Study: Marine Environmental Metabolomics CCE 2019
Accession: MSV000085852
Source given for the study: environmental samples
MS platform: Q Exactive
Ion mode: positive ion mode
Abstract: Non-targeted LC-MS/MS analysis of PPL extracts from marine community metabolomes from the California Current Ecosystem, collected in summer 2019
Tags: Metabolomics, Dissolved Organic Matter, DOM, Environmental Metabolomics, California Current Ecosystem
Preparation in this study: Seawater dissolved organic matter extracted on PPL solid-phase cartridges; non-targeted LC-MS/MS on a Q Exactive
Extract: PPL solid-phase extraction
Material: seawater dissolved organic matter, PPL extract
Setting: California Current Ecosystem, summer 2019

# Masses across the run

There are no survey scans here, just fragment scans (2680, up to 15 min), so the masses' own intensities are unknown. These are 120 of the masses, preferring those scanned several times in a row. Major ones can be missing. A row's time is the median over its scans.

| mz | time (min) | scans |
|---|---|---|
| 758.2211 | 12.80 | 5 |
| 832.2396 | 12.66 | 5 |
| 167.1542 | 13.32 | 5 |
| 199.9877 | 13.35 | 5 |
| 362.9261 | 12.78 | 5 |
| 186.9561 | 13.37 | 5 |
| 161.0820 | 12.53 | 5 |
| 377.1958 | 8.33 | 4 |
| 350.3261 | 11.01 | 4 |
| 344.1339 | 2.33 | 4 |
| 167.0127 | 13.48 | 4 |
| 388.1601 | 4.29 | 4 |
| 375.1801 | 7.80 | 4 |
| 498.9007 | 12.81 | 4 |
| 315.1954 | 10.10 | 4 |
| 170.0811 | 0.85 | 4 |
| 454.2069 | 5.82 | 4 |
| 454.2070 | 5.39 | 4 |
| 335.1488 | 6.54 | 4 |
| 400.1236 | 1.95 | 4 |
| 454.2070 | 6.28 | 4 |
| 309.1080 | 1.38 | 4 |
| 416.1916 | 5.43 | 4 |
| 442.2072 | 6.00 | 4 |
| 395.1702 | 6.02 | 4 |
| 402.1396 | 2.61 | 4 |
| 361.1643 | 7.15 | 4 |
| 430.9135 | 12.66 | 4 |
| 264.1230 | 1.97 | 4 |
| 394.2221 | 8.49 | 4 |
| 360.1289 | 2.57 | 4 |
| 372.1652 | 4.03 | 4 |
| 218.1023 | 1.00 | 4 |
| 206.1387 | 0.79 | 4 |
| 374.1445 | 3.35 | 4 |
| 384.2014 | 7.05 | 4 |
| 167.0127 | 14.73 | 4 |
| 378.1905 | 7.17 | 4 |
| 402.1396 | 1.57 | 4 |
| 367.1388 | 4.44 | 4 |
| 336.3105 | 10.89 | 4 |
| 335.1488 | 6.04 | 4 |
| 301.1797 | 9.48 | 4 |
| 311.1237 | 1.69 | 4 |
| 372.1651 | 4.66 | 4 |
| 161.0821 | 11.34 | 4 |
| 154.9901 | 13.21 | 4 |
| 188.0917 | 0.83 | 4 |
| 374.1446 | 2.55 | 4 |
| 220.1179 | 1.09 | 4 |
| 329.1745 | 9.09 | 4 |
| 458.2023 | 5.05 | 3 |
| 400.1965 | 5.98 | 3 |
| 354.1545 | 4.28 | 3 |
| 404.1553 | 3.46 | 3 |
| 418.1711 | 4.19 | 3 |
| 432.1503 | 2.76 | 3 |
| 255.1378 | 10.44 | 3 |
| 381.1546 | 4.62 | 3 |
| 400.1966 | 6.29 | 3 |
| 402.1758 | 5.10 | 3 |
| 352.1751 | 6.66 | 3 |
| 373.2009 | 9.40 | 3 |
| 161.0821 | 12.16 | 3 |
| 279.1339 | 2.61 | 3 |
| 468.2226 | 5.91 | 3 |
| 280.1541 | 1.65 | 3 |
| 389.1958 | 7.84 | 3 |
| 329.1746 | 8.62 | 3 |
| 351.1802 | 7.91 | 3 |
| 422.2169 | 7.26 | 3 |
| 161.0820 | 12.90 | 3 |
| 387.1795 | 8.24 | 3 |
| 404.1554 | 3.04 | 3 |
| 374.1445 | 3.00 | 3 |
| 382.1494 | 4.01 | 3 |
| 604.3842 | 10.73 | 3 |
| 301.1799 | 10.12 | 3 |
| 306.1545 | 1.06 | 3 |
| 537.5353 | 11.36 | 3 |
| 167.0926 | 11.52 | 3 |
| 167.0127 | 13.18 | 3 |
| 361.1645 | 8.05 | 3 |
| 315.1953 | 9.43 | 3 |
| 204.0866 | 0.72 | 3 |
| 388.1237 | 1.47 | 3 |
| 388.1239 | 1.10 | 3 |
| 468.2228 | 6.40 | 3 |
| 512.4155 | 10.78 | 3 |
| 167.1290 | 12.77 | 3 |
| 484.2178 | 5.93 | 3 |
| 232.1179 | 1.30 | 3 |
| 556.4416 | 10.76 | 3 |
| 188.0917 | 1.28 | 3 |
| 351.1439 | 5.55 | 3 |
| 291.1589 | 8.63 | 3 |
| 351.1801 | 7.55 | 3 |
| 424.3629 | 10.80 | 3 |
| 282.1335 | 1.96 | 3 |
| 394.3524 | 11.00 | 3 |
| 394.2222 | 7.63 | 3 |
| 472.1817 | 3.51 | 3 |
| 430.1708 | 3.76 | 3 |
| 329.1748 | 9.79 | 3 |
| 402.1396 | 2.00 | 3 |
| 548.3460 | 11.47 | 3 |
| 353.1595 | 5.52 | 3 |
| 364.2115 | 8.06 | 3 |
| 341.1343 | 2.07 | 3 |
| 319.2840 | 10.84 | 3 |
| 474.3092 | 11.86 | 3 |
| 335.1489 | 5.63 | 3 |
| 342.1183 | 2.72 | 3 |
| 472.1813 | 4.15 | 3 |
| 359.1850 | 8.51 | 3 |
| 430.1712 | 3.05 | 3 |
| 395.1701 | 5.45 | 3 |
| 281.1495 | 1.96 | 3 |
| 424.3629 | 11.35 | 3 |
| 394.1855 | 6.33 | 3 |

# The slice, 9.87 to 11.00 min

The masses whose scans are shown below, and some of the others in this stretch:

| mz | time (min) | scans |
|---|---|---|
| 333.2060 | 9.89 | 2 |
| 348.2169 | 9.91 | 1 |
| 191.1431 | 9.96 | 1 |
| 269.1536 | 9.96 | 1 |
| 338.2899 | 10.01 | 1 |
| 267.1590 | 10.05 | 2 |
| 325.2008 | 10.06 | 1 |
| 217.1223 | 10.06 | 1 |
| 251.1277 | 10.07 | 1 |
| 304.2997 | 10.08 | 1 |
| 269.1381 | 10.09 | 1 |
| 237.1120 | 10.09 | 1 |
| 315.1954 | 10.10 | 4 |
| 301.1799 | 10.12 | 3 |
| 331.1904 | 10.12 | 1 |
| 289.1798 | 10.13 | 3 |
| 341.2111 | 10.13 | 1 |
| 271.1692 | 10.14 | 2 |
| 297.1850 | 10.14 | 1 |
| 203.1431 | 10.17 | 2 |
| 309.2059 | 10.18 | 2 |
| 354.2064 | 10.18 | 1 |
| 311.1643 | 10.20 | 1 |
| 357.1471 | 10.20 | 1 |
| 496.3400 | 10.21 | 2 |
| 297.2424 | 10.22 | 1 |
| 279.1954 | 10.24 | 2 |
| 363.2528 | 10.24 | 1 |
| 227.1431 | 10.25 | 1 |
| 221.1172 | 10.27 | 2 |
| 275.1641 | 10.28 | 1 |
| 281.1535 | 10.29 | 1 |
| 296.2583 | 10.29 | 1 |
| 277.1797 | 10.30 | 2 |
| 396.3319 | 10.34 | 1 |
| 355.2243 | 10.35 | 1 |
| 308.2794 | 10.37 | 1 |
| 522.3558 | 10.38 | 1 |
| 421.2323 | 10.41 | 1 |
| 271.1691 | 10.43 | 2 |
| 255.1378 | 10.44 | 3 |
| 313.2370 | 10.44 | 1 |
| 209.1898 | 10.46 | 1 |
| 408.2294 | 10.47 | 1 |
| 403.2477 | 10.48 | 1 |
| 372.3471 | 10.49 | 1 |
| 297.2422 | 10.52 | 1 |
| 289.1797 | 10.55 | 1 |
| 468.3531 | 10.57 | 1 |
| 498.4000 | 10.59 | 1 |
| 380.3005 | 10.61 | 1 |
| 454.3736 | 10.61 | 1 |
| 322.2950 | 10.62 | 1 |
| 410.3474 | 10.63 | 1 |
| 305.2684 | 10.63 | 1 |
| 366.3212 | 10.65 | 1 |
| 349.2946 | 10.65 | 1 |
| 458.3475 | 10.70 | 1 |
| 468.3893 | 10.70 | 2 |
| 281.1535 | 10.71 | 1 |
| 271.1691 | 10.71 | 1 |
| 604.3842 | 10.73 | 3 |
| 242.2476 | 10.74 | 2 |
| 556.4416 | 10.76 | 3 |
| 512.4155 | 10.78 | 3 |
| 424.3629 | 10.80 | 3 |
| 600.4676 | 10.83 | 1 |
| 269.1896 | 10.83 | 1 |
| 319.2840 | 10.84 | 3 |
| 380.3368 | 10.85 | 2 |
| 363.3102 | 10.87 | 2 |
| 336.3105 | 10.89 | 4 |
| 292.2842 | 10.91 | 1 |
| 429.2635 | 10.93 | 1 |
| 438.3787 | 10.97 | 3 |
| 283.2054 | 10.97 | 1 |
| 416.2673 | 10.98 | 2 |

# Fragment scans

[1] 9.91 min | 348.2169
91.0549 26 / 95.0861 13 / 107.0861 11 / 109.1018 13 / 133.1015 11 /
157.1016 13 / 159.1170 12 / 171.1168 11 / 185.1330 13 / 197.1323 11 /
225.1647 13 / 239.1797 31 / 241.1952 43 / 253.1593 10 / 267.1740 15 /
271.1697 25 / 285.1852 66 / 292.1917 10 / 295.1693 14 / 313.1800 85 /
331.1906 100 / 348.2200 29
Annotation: The ion is C20H30NO4+.
Peak assignments:
91.0549 C7H7+
95.0861 C7H11+
107.0861 C8H11+
109.1018 C8H13+
133.1015 C10H13+
157.1016 C12H13+
159.1170 C12H15+
171.1168 C13H15+
185.1330 C14H17+
197.1323 C15H17+
225.1647 C17H21+
239.1797 C18H23+
241.1952 C18H25+
253.1593 C18H21O+
271.1697 C18H23O2+ (C2H7NO2 lost)
285.1852 C19H25O2+ (CH5NO2 lost)
292.1917 C17H26NO3+ (C3H4O lost)
295.1693 C20H23O2+ (2 H2O + NH3 lost)
313.1800 C20H25O3+ (H2O + NH3 lost)
331.1906 C20H27O4+ (NH3 lost)
348.2200 precursor

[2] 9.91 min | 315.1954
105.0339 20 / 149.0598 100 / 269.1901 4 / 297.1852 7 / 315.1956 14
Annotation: The ion is C20H27O3+.
Peak assignments:
105.0339 C7H5O+
149.0598 C9H9O2+
297.1852 C20H25O2+ (H2O lost)
315.1956 precursor

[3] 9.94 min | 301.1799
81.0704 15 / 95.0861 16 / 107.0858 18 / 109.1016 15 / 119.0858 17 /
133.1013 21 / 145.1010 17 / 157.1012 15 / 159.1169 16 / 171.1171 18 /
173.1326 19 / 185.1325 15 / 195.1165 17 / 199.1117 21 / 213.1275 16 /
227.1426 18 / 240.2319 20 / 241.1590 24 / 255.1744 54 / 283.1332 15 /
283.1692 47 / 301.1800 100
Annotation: The ion is C19H25O3+.
Peak assignments:
81.0704 C6H9+
95.0861 C7H11+
107.0858 C8H11+
109.1016 C8H13+
119.0858 C9H11+
133.1013 C10H13+
157.1012 C12H13+
159.1169 C12H15+
171.1171 C13H15+
173.1326 C13H17+
185.1325 C14H17+
195.1165 C15H15+
199.1117 C14H15O+
213.1275 C15H17O+ (C4H8O2 lost)
227.1426 C16H19O+ (C3H6O2 lost)
241.1590 C17H21O+ (C2H4O2 lost)
255.1744 C18H23O+ (CH2O2 lost)
283.1692 C19H23O2+ (H2O lost)
301.1800 precursor

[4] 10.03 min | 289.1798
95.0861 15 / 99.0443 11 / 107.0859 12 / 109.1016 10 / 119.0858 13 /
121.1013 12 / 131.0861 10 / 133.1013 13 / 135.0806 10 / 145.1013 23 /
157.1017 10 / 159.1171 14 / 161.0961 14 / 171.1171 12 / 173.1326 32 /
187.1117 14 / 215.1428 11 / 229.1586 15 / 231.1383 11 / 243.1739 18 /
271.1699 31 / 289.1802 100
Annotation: The ion is C18H25O3+.
Peak assignments:
95.0861 C7H11+
99.0443 C5H7O2+
107.0859 C8H11+
109.1016 C8H13+
119.0858 C9H11+
121.1013 C9H13+
131.0861 C10H11+
133.1013 C10H13+
135.0806 C9H11O+
157.1017 C12H13+
159.1171 C12H15+
161.0961 C11H13O+
171.1171 C13H15+
173.1326 C13H17+
187.1117 C13H15O+
215.1428 C15H19O+ (C3H6O2 lost)
229.1586 C16H21O+ (C2H4O2 lost)
231.1383 C15H19O2+ (C3H6O lost)
271.1699 C18H23O2+ (H2O lost)
289.1802 precursor

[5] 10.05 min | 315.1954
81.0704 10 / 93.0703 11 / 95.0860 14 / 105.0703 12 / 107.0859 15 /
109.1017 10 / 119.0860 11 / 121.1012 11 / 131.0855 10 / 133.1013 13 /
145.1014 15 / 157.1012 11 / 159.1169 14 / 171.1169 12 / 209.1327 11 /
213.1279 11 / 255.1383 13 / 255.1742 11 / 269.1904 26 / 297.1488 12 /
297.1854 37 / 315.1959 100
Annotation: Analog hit: 7-hydroxy-10-(hydroxymethyl)-4,8,11,15-tetramethylbicyclo[11.2.0]pentadeca-4,8,14-trien-6-one | CC1=CC(=O)C(O)C(C)=CC(CO)C(C)CC2C=C(C)C2CC1 | [M+H-H2O]+ | delta +13.9793 | +O -H2. That gives C20H27O3+. Treat the relationship as a lead only.
Peak assignments:
81.0704 C6H9+
93.0703 C7H9+
95.0860 C7H11+
105.0703 C8H9+
107.0859 C8H11+
109.1017 C8H13+
119.0860 C9H11+
121.1012 C9H13+
131.0855 C10H11+
133.1013 C10H13+
157.1012 C12H13+
159.1169 C12H15+
171.1169 C13H15+
209.1327 C16H17+
213.1279 C15H17O+
255.1383 C17H19O2+ (C3H8O lost)
269.1904 C19H25O+ (CH2O2 lost)
297.1854 C20H25O2+ (H2O lost)
315.1959 precursor

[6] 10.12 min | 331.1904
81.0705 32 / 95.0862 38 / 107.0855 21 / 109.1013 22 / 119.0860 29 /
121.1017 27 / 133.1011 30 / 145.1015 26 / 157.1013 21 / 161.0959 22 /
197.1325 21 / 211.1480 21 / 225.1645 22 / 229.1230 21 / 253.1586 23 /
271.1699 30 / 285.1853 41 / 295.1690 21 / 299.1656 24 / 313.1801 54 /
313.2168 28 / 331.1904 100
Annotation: The ion is C20H27O4+.
Peak assignments:
81.0705 C6H9+
95.0862 C7H11+
107.0855 C8H11+
109.1013 C8H13+
119.0860 C9H11+
121.1017 C9H13+
133.1011 C10H13+
157.1013 C12H13+
161.0959 C11H13O+
197.1325 C15H17+
211.1480 C16H19+
225.1645 C17H21+
229.1230 C15H17O2+
253.1586 C18H21O+ (C2H6O3 lost)
271.1699 C18H23O2+ (C2H4O2 lost)
285.1853 C19H25O2+ (CH2O2 lost)
295.1690 C20H23O2+ (2 H2O lost)
299.1656 C19H23O3+ (CH4O lost)
313.1801 C20H25O3+ (H2O lost)
331.1904 precursor

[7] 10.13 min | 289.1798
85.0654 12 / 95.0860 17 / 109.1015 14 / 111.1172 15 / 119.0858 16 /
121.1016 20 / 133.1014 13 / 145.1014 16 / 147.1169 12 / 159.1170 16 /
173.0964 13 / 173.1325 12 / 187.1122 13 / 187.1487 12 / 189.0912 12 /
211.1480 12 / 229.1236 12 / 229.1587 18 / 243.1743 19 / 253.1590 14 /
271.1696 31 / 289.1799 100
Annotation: The ion is C18H25O3+.
Peak assignments:
85.0654 C5H9O+
95.0860 C7H11+
109.1015 C8H13+
111.1172 C8H15+
119.0858 C9H11+
121.1016 C9H13+
133.1014 C10H13+
147.1169 C11H15+
159.1170 C12H15+
173.1325 C13H17+
187.1122 C13H15O+
187.1487 C14H19+
189.0912 C12H13O2+
211.1480 C16H19+ (C2H6O3 lost)
229.1236 C15H17O2+ (C3H8O lost)
229.1587 C16H21O+ (C2H4O2 lost)
243.1743 C17H23O+ (CH2O2 lost)
253.1590 C18H21O+ (2 H2O lost)
271.1696 C18H23O2+ (H2O lost)
289.1799 precursor

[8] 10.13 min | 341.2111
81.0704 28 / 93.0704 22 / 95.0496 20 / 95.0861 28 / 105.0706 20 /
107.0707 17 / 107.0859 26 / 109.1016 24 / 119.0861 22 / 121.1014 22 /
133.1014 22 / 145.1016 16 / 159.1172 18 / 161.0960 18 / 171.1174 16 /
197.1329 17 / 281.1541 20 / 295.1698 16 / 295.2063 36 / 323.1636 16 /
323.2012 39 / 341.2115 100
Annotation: The ion is C22H29O3+.
Peak assignments:
81.0704 C6H9+
93.0704 C7H9+
95.0496 C6H7O+
95.0861 C7H11+
105.0706 C8H9+
107.0707 C4H11O3+
107.0859 C8H11+
109.1016 C8H13+
119.0861 C9H11+
121.1014 C9H13+
133.1014 C10H13+
159.1172 C12H15+
161.0960 C11H13O+
171.1174 C13H15+
197.1329 C15H17+
281.1541 C19H21O2+ (C3H8O lost)
295.1698 C20H23O2+ (C2H6O lost)
295.2063 C21H27O+ (CH2O2 lost)
323.2012 C22H27O2+ (H2O lost)
341.2115 precursor

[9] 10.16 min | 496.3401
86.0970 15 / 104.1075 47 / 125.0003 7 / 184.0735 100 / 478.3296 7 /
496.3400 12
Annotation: LPC 16:0, C24H50NO7P, [M+H]+; lysophosphatidylcholine by its class-specific fragments. The spectrum gives chain length, not branching or attachment site.
Peak assignments:
86.0970 C5H12N+
104.1075 C5H14NO+
125.0003 C2H6O4P+
184.0735 C5H15NO4P+
478.3296 C24H49NO6P+ (H2O lost)
496.3400 precursor

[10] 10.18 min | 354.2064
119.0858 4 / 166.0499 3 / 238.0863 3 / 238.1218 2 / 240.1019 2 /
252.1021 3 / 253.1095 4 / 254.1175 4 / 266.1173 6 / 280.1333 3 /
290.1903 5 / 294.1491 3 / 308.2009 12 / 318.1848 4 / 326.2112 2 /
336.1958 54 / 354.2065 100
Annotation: The ion is C22H28NO3+.
Peak assignments:
119.0858 C9H11+
166.0499 C8H8NO3+
238.0863 C15H12NO2+
240.1019 C15H14NO2+
252.1021 C16H14NO2+
254.1175 C16H16NO2+
266.1173 C17H16NO2+ (C5H12O lost)
280.1333 C18H18NO2+ (C4H10O lost)
290.1903 C21H24N+ (CH2O2 + H2O lost)
294.1491 C19H20NO2+ (C3H8O lost)
308.2009 C21H26NO+ (CH2O2 lost)
336.1958 C22H26NO2+ (H2O lost)
354.2065 precursor

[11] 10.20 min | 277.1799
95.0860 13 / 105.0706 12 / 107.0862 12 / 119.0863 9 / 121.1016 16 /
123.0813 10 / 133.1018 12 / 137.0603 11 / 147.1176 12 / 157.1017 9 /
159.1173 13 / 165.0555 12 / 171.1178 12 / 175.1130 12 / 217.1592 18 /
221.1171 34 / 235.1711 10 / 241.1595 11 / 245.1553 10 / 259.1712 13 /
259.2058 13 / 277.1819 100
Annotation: The ion is C17H25O3+.
Peak assignments:
95.0860 C7H11+
105.0706 C8H9+
107.0862 C8H11+
119.0863 C9H11+
121.1016 C9H13+
123.0813 C8H11O+
133.1018 C10H13+
137.0603 C8H9O2+
147.1176 C11H15+
157.1017 C12H13+
159.1173 C12H15+
165.0555 C9H9O3+
171.1178 C13H15+
175.1130 C12H15O+
217.1592 C15H21O+ (C2H4O2 lost)
221.1171 C13H17O3+ (C4H8 lost)
241.1595 C17H21O+ (2 H2O lost)
277.1819 precursor

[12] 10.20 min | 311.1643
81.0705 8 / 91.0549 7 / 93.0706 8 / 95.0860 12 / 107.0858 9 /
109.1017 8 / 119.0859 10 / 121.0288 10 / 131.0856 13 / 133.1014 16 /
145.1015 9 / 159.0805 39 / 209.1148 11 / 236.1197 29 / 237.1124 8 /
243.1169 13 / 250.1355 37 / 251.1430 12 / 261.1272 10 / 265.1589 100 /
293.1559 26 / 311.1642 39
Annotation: The ion is C20H23O3+.
Peak assignments:
81.0705 C6H9+
91.0549 C7H7+
93.0706 C7H9+
95.0860 C7H11+
107.0858 C8H11+
109.1017 C8H13+
119.0859 C9H11+
121.0288 C7H5O2+
131.0856 C10H11+
133.1014 C10H13+
159.0805 C11H11O+
236.1197 C17H16O+•
243.1169 C19H15+
250.1355 C18H18O+•
251.1430 C18H19O+ (C2H4O2 lost)
261.1272 C19H17O+
265.1589 C19H21O+ (CH2O2 lost)
311.1642 precursor

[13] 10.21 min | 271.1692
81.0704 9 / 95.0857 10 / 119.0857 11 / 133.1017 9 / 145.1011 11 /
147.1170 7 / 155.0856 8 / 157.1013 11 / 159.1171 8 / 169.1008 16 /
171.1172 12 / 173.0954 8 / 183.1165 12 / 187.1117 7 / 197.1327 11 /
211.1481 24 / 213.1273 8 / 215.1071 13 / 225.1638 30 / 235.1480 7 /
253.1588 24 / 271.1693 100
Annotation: The ion is C18H23O2+.
Peak assignments:
81.0704 C6H9+
95.0857 C7H11+
119.0857 C9H11+
133.1017 C10H13+
147.1170 C11H15+
155.0856 C12H11+
157.1013 C12H13+
159.1171 C12H15+
169.1008 C13H13+
171.1172 C13H15+
183.1165 C14H15+ (C4H8O2 lost)
187.1117 C13H15O+ (C5H8O lost)
197.1327 C15H17+ (C3H6O2 lost)
211.1481 C16H19+ (C2H4O2 lost)
213.1273 C15H17O+ (C3H6O lost)
215.1071 C14H15O2+ (C4H8 lost)
225.1638 C17H21+ (CH2O2 lost)
235.1480 C18H19+ (2 H2O lost)
253.1588 C18H21O+ (H2O lost)
271.1693 precursor

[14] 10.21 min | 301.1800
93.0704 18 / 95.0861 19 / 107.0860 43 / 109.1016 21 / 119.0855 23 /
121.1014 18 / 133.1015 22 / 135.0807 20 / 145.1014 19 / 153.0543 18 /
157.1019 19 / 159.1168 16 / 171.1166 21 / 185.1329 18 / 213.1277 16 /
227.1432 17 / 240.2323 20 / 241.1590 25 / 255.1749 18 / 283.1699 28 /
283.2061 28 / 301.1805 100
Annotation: The ion is C19H25O3+.
Peak assignments:
93.0704 C7H9+
95.0861 C7H11+
107.0860 C8H11+
109.1016 C8H13+
119.0855 C9H11+
121.1014 C9H13+
133.1015 C10H13+
135.0807 C9H11O+
153.0543 C8H9O3+
157.1019 C12H13+
159.1168 C12H15+
171.1166 C13H15+
185.1329 C14H17+
213.1277 C15H17O+ (C4H8O2 lost)
227.1432 C16H19O+ (C3H6O2 lost)
241.1590 C17H21O+ (C2H4O2 lost)
255.1749 C18H23O+ (CH2O2 lost)
283.1699 C19H23O2+ (H2O lost)
301.1805 precursor

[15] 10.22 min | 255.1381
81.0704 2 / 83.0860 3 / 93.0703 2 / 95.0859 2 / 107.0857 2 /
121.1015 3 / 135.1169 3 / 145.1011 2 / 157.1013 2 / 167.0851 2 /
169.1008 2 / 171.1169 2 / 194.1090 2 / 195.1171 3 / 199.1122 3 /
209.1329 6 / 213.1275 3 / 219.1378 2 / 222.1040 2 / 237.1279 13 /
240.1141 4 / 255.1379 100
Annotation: The ion is C17H19O2+.
Peak assignments:
81.0704 C6H9+
83.0860 C6H11+
93.0703 C7H9+
95.0859 C7H11+
107.0857 C8H11+
121.1015 C9H13+
135.1169 C10H15+
157.1013 C12H13+ (C5H6O2 lost)
167.0851 C13H11+ (C4H8O2 lost)
169.1008 C13H13+ (C4H6O2 lost)
171.1169 C13H15+ (C4H4O2 lost)
194.1090 C15H14+•
195.1171 C15H15+ (C2H4O2 lost)
199.1122 C14H15O+ (C3H4O lost)
209.1329 C16H17+ (CH2O2 lost)
213.1275 C15H17O+ (C2H2O lost)
222.1040 C16H14O+•
237.1279 C17H17O+ (H2O lost)
240.1141 C16H16O2+•
255.1379 precursor

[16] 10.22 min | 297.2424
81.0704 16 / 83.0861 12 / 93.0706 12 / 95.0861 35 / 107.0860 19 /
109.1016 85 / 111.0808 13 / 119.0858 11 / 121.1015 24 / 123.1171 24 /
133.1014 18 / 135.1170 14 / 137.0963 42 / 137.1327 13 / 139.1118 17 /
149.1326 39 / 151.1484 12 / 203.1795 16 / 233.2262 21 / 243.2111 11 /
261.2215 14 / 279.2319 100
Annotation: The ion is C18H33O3+.
Peak assignments:
81.0704 C6H9+
83.0861 C6H11+
93.0706 C7H9+
95.0861 C7H11+
107.0860 C8H11+
109.1016 C8H13+
111.0808 C7H11O+
119.0858 C9H11+
121.1015 C9H13+
123.1171 C9H15+
133.1014 C10H13+
135.1170 C10H15+
137.0963 C9H13O+
137.1327 C10H17+
139.1118 C9H15O+
149.1326 C11H17+
151.1484 C11H19+
203.1795 C15H23+
233.2262 C17H29+ (CH2O2 + H2O lost)
243.2111 C18H27+ (3 H2O lost)
261.2215 C18H29O+ (2 H2O lost)
279.2319 C18H31O2+ (H2O lost)

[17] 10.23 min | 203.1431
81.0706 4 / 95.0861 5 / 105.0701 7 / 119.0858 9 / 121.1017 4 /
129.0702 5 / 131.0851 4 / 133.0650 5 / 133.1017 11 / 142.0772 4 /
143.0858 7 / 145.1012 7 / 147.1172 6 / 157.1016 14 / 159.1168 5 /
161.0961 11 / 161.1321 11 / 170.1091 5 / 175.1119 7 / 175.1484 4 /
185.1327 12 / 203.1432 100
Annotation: The ion is C14H19O+.
Peak assignments:
81.0706 C6H9+
95.0861 C7H11+
105.0701 C8H9+ (C6H10O lost)
119.0858 C9H11+ (C5H8O lost)
121.1017 C9H13+ (C5H6O lost)
129.0702 C10H9+ (C4H10O lost)
131.0851 C10H11+ (C4H8O lost)
133.0650 C9H9O+ (C5H10 lost)
133.1017 C10H13+ (C4H6O lost)
142.0772 C11H10+•
143.0858 C11H11+ (C3H8O lost)
147.1172 C11H15+ (C3H4O lost)
157.1016 C12H13+ (C2H6O lost)
159.1168 C12H15+ (C2H4O lost)
161.0961 C11H13O+ (C3H6 lost)
161.1321 C12H17+ (C2H2O lost)
170.1091 C13H14+•
175.1119 C12H15O+ (C2H4 lost)
175.1484 C13H19+ (CO lost)
185.1327 C14H17+ (H2O lost)
203.1432 precursor

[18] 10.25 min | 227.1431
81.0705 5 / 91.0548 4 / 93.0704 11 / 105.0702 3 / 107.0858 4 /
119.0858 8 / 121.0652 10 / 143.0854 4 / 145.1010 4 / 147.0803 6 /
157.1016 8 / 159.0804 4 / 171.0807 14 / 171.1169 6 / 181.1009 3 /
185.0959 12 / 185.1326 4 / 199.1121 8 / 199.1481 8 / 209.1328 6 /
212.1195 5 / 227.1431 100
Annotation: The ion is C16H19O+.
Peak assignments:
81.0705 C6H9+
91.0548 C7H7+
93.0704 C7H9+
105.0702 C8H9+
107.0858 C8H11+
119.0858 C9H11+
121.0652 C8H9O+
143.0854 C11H11+ (C5H8O lost)
147.0803 C10H11O+ (C6H8 lost)
157.1016 C12H13+ (C4H6O lost)
159.0804 C11H11O+ (C5H8 lost)
171.0807 C12H11O+ (C4H8 lost)
171.1169 C13H15+ (C3H4O lost)
181.1009 C14H13+ (C2H6O lost)
185.0959 C13H13O+ (C3H6 lost)
185.1326 C14H17+ (C2H2O lost)
199.1121 C14H15O+ (C2H4 lost)
199.1481 C15H19+ (CO lost)
209.1328 C16H17+ (H2O lost)
212.1195 C15H16O+•
227.1431 precursor

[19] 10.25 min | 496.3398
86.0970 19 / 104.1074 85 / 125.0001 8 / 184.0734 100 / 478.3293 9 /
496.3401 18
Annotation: Lipid: LPC 16:0 (C24H50NO7P, [M+H]+).
Peak assignments:
86.0970 C5H12N+
104.1074 C5H14NO+
125.0001 C2H6O4P+
184.0734 C5H15NO4P+
478.3293 C24H49NO6P+ (H2O lost)
496.3401 precursor

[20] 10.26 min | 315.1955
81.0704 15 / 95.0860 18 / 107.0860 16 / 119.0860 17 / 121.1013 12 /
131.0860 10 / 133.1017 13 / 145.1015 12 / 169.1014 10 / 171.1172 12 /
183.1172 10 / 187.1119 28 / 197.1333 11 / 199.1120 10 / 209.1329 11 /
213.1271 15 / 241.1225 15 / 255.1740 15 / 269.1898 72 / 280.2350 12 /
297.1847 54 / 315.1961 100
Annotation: The ion is C20H27O3+.
Peak assignments:
81.0704 C6H9+
95.0860 C7H11+
107.0860 C8H11+
119.0860 C9H11+
121.1013 C9H13+
131.0860 C10H11+
133.1017 C10H13+
169.1014 C13H13+
171.1172 C13H15+
183.1172 C14H15+
187.1119 C13H15O+
197.1333 C15H17+
199.1120 C14H15O+
209.1329 C16H17+
213.1271 C15H17O+
241.1225 C16H17O2+ (C4H10O lost)
255.1740 C18H23O+ (C2H4O2 lost)
269.1898 C19H25O+ (CH2O2 lost)
297.1847 C20H25O2+ (H2O lost)
315.1961 precursor

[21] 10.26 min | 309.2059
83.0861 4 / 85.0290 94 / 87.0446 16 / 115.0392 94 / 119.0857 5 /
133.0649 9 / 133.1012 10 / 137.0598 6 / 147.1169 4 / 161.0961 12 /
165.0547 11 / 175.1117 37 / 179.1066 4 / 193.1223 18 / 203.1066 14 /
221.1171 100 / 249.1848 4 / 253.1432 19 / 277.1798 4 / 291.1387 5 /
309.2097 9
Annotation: C18H29O4+; most likely C18H28O4 as [M+H]+. No structure assigned.
Peak assignments:
85.0290 C4H5O2+
87.0446 C4H7O2+
115.0392 C5H7O3+
119.0857 C9H11+
133.0649 C9H9O+
133.1012 C10H13+
137.0598 C8H9O2+
161.0961 C11H13O+
165.0547 C9H9O3+
175.1117 C12H15O+
179.1066 C11H15O2+
193.1223 C12H17O2+
221.1171 C13H17O3+ (C5H12O lost)
249.1848 C16H25O2+ (C2H4O2 lost)
253.1432 C14H21O4+ (C4H8 lost)
309.2097 precursor

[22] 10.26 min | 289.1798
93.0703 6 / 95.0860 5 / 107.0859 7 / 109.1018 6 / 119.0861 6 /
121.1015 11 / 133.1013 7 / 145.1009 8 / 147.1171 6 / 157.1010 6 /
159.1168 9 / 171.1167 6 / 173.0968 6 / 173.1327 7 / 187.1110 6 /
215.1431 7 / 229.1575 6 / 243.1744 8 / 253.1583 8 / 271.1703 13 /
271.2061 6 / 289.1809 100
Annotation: The ion is C18H25O3+.
Peak assignments:
93.0703 C7H9+
95.0860 C7H11+
107.0859 C8H11+
109.1018 C8H13+
119.0861 C9H11+
121.1015 C9H13+
133.1013 C10H13+
147.1171 C11H15+
157.1010 C12H13+
159.1168 C12H15+
171.1167 C13H15+
173.1327 C13H17+
215.1431 C15H19O+ (C3H6O2 lost)
243.1744 C17H23O+ (CH2O2 lost)
271.1703 C18H23O2+ (H2O lost)
289.1809 precursor

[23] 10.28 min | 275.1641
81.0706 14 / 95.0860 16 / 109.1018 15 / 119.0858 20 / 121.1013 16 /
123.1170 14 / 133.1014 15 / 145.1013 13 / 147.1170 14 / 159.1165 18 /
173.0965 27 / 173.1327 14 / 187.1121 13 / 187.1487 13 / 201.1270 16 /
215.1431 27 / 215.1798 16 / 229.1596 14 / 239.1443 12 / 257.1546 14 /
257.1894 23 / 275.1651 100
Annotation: The ion is C17H23O3+.
Peak assignments:
81.0706 C6H9+
95.0860 C7H11+
109.1018 C8H13+
119.0858 C9H11+
121.1013 C9H13+
123.1170 C9H15+
133.1014 C10H13+
147.1170 C11H15+
159.1165 C12H15+
173.1327 C13H17+
187.1121 C13H15O+ (C4H8O2 lost)
187.1487 C14H19+ (C3H4O3 lost)
201.1270 C14H17O+ (C3H6O2 lost)
215.1431 C15H19O+ (C2H4O2 lost)
229.1596 C16H21O+ (CH2O2 lost)
239.1443 C17H19O+ (2 H2O lost)
257.1546 C17H21O2+ (H2O lost)
275.1651 precursor

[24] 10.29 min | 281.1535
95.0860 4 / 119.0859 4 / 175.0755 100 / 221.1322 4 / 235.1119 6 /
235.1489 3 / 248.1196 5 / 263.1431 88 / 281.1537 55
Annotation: C19H21O2+; most likely C19H20O2 as [M+H]+. No structure assigned.
Peak assignments:
95.0860 C7H11+
119.0859 C9H11+
175.0755 C11H11O2+
221.1322 C17H17+ (C2H4O2 lost)
235.1119 C17H15O+ (C2H6O lost)
263.1431 C19H19O+ (H2O lost)
281.1537 precursor

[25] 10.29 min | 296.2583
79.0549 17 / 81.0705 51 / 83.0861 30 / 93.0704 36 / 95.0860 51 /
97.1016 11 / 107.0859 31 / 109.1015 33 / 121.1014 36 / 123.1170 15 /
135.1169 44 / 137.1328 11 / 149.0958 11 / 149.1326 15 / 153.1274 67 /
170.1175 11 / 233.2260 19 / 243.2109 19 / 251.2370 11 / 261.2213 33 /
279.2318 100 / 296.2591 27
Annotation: The ion is C18H34NO2+.
Peak assignments:
79.0549 C6H7+
81.0705 C6H9+
83.0861 C6H11+
93.0704 C7H9+
95.0860 C7H11+
97.1016 C7H13+
107.0859 C8H11+
109.1015 C8H13+
121.1014 C9H13+
123.1170 C9H15+
135.1169 C10H15+
137.1328 C10H17+
149.0958 C10H13O+
149.1326 C11H17+
153.1274 C10H17O+
170.1175 C9H16NO2+
233.2260 C17H29+ (CH5NO2 lost)
243.2109 C18H27+ (2 H2O + NH3 lost)
251.2370 C17H31O+ (CH3NO lost)
261.2213 C18H29O+ (H2O + NH3 lost)
279.2318 C18H31O2+ (NH3 lost)
296.2591 precursor

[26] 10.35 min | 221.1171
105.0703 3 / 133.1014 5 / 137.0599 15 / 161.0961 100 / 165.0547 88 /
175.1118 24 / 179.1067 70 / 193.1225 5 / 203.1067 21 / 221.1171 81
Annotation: The ion is C13H17O3+.
Peak assignments:
133.1014 C10H13+ (C3H4O3 lost)
137.0599 C8H9O2+ (C5H8O lost)
161.0961 C11H13O+ (C2H4O2 lost)
165.0547 C9H9O3+ (C4H8 lost)
175.1118 C12H15O+ (CH2O2 lost)
179.1067 C11H15O2+ (C2H2O lost)
193.1225 C12H17O2+ (CO lost)
203.1067 C13H15O2+ (H2O lost)
221.1171 precursor

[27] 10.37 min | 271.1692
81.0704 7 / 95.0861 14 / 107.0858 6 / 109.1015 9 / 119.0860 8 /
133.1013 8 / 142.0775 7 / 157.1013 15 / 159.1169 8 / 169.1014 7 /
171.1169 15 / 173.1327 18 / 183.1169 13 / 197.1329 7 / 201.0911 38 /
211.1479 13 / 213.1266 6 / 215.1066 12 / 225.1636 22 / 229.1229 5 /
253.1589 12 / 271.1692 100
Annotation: The ion is C18H23O2+.
Peak assignments:
81.0704 C6H9+
95.0861 C7H11+
107.0858 C8H11+
109.1015 C8H13+
119.0860 C9H11+
133.1013 C10H13+
142.0775 C11H10+•
157.1013 C12H13+
159.1169 C12H15+
169.1014 C13H13+
171.1169 C13H15+
173.1327 C13H17+ (C5H6O2 lost)
183.1169 C14H15+ (C4H8O2 lost)
197.1329 C15H17+ (C3H6O2 lost)
201.0911 C13H13O2+ (C5H10 lost)
211.1479 C16H19+ (C2H4O2 lost)
215.1066 C14H15O2+ (C4H8 lost)
225.1636 C17H21+ (CH2O2 lost)
229.1229 C15H17O2+ (C3H6 lost)
253.1589 C18H21O+ (H2O lost)
271.1692 precursor

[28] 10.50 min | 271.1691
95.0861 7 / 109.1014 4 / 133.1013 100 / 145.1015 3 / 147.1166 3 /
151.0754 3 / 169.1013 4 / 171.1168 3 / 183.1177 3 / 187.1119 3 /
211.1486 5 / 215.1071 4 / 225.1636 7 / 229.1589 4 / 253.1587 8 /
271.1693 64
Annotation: The ion is C18H23O2+.
Peak assignments:
95.0861 C7H11+
133.1013 C10H13+
211.1486 C16H19+ (C2H4O2 lost)
225.1636 C17H21+ (CH2O2 lost)
253.1587 C18H21O+ (H2O lost)
271.1693 precursor

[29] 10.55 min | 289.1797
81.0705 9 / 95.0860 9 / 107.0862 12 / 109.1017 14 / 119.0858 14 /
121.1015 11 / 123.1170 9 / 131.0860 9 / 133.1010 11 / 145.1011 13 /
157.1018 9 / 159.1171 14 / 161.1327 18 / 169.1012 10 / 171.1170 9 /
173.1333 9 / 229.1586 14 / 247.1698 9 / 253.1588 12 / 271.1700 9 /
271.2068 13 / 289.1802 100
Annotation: The ion is C18H25O3+.
Peak assignments:
81.0705 C6H9+
95.0860 C7H11+
107.0862 C8H11+
109.1017 C8H13+
119.0858 C9H11+
121.1015 C9H13+
123.1170 C9H15+
131.0860 C10H11+
133.1010 C10H13+
157.1018 C12H13+
159.1171 C12H15+
161.1327 C12H17+
169.1012 C13H13+
171.1170 C13H15+
173.1333 C13H17+
229.1586 C16H21O+ (C2H4O2 lost)
247.1698 C16H23O2+ (C2H2O lost)
253.1588 C18H21O+ (2 H2O lost)
271.1700 C18H23O2+ (H2O lost)
289.1802 precursor

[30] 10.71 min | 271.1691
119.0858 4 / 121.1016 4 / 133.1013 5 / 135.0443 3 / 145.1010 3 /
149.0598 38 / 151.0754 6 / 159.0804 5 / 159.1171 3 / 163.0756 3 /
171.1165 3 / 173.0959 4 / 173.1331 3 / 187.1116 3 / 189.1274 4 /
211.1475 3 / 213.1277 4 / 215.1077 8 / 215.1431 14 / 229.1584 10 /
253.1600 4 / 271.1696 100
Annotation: The ion is C18H23O2+. May be an in-source fragment.
Peak assignments:
119.0858 C9H11+
121.1016 C9H13+
133.1013 C10H13+
135.0443 C8H7O2+
149.0598 C9H9O2+
151.0754 C9H11O2+
159.0804 C11H11O+
159.1171 C12H15+
163.0756 C10H11O2+
171.1165 C13H15+
173.1331 C13H17+ (C5H6O2 lost)
187.1116 C13H15O+ (C5H8O lost)
189.1274 C13H17O+ (C5H6O lost)
213.1277 C15H17O+ (C3H6O lost)
215.1077 C14H15O2+ (C4H8 lost)
215.1431 C15H19O+ (C3H4O lost)
229.1584 C16H21O+ (C2H2O lost)
253.1600 C18H21O+ (H2O lost)
271.1696 precursor

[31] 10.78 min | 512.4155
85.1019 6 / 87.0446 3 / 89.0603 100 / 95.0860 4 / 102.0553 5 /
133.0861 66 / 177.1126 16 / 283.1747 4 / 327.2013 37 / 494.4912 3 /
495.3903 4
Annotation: C26H58NO8+; most likely C26H54O8 as [M+NH4]+. No structure assigned. Class: Organooxygen compounds.
Peak assignments:
85.1019 C6H13+
89.0603 C4H9O2+
133.0861 C6H13O3+
177.1126 C8H17O4+
327.2013 C14H31O8+

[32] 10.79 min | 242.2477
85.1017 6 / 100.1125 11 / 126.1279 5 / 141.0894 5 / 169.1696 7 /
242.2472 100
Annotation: The ion is C15H32NO+.
Peak assignments:
85.1017 C6H13+
100.1125 C6H14N+
126.1279 C8H16N+
242.2472 precursor

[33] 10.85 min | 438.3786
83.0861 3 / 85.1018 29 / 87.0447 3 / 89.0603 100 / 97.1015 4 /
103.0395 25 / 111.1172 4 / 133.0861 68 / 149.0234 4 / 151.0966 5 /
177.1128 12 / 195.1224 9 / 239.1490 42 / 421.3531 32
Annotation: C23H52NO6+; most likely C23H48O6 as [M+NH4]+. No structure assigned. Class: Organooxygen compounds.
Peak assignments:
85.1018 C6H13+
97.1015 C7H13+
103.0395 C4H7O3+
151.0966 C6H15O4+
195.1224 C8H19O5+
239.1490 C10H23O6+
421.3531 C23H49O6+ (NH3 lost)

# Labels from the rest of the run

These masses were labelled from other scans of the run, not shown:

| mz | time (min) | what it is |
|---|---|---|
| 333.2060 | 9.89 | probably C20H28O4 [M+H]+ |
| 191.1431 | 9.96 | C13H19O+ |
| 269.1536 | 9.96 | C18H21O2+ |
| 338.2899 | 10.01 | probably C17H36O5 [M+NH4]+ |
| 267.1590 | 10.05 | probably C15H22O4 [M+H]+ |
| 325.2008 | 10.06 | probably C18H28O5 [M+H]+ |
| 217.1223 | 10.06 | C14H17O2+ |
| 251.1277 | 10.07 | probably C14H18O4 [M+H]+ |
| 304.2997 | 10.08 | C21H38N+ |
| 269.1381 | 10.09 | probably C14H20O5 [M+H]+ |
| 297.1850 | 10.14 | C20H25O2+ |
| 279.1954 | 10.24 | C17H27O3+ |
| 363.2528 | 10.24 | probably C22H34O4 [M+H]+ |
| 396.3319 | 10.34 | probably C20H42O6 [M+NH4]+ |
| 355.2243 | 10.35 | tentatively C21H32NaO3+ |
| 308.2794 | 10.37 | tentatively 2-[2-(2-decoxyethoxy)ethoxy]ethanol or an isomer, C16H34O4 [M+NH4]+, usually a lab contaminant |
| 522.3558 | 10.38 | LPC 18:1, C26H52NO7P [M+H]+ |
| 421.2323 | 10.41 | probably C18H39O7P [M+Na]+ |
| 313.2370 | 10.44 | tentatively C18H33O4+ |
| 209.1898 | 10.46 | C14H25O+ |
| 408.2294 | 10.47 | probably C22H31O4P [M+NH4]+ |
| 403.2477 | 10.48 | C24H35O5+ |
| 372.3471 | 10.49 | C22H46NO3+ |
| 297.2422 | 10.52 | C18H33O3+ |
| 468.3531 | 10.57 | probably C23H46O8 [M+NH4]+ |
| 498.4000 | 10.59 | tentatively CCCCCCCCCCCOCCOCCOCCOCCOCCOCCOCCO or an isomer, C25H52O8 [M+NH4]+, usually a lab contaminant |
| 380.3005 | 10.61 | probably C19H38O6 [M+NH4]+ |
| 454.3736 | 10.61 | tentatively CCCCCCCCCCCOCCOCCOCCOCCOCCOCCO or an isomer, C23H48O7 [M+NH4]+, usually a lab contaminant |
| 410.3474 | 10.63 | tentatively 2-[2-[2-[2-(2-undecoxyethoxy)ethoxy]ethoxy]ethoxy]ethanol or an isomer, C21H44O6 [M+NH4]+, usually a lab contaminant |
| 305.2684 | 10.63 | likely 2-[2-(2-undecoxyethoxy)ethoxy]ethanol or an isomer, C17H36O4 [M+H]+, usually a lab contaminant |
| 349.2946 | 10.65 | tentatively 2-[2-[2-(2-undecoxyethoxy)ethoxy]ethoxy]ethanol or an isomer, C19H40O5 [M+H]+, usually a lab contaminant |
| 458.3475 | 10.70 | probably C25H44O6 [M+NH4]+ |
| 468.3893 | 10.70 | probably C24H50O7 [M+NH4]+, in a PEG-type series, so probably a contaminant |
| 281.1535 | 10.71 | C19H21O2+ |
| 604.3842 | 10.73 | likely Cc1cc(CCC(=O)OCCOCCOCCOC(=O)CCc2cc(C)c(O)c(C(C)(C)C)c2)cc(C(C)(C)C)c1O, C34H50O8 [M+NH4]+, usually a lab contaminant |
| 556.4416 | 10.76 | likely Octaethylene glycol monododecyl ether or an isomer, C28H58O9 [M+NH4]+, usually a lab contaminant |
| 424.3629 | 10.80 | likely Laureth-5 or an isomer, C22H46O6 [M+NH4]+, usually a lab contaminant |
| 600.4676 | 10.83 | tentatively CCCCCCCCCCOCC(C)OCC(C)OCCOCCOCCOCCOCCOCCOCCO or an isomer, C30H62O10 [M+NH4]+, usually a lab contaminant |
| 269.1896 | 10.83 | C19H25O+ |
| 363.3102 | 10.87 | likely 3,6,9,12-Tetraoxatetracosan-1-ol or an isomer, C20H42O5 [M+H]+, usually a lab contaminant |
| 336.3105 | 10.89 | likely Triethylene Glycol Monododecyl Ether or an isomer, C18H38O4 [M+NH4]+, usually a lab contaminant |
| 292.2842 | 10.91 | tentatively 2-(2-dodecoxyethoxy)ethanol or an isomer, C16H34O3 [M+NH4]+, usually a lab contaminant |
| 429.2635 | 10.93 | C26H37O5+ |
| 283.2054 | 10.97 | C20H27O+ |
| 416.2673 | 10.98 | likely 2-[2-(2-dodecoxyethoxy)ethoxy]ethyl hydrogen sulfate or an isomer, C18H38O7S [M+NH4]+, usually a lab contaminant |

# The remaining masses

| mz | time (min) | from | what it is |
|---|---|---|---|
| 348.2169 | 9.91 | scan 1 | C20H30NO4+ |
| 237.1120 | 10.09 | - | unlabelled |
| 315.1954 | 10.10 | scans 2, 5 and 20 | C20H27O3+ |
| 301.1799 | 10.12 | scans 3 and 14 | C19H25O3+ |
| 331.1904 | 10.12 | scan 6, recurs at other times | C20H27O4+ (perhaps background, or a peak's tail) |
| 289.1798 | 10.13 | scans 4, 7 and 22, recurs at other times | C18H25O3+ (perhaps background, or a peak's tail) |
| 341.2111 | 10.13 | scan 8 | C22H29O3+ |
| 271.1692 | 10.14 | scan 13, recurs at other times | C18H23O2+ (perhaps background, or a peak's tail) |
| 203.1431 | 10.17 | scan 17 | C14H19O+ |
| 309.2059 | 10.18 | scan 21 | probably C18H28O4 [M+H]+ |
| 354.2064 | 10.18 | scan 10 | C22H28NO3+ |
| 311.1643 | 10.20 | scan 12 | C20H23O3+ |
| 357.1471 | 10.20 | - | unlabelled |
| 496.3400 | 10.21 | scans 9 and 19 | LPC 16:0, C24H50NO7P [M+H]+ |
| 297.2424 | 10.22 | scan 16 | C18H33O3+ |
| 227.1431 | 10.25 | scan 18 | C16H19O+ |
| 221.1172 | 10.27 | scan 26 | C13H17O3+ |
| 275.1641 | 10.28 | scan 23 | C17H23O3+ |
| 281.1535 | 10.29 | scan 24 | probably C19H20O2 [M+H]+ |
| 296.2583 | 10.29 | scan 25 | C18H34NO2+ |
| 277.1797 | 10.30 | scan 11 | C17H25O3+ |
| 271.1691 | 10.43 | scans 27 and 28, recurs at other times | C18H23O2+ (perhaps background, or a peak's tail) |
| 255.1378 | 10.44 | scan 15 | C17H19O2+ |
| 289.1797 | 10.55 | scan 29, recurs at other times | C18H25O3+ (perhaps background, or a peak's tail) |
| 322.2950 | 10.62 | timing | probably [M+NH4]+ of the molecule that gives 305.2684 (likely 2-[2-(2-undecoxyethoxy)ethoxy]ethanol or an isomer), usually a lab contaminant |
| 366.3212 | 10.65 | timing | probably [M+NH4]+ of the molecule that gives 349.2946 (C19H40O5), usually a lab contaminant |
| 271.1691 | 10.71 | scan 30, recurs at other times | C18H23O2+ (perhaps background, or a peak's tail) |
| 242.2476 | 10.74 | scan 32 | C15H32NO+ |
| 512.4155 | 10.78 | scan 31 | probably C26H54O8 [M+NH4]+, in a PEG-type series, so probably a contaminant |
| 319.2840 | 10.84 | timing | probably [M+H]+ of the molecule that gives 336.3105 (likely Triethylene Glycol Monododecyl Ether or an isomer), usually a lab contaminant |
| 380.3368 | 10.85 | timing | probably [M+NH4]+ of the molecule that gives 363.3102 (likely 3,6,9,12-Tetraoxatetracosan-1-ol or an isomer), usually a lab contaminant |
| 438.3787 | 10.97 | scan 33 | probably C23H48O6 [M+NH4]+, in a PEG-type series, so probably a contaminant |

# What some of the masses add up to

- At 10.63 min, 2 masses probably come from one molecule, likely 2-[2-(2-undecoxyethoxy)ethoxy]ethanol or an isomer (C17H36O4), usually a lab contaminant: 305.2684 [M+H]+ and 322.2950 [M+NH4]+.
- At 10.65 min, 2 masses probably come from one molecule, tentatively 2-[2-[2-(2-undecoxyethoxy)ethoxy]ethoxy]ethanol or an isomer (C19H40O5), usually a lab contaminant: 349.2946 [M+H]+ and 366.3212 [M+NH4]+.
- At 10.87 min, 2 masses probably come from one molecule, likely 3,6,9,12-Tetraoxatetracosan-1-ol or an isomer (C20H42O5), usually a lab contaminant: 363.3102 [M+H]+ and 380.3368 [M+NH4]+.
- At 10.89 min, 2 masses probably come from one molecule, likely Triethylene Glycol Monododecyl Ether or an isomer (C18H38O4), usually a lab contaminant: 336.3105 [M+NH4]+ and 319.2840 [M+H]+.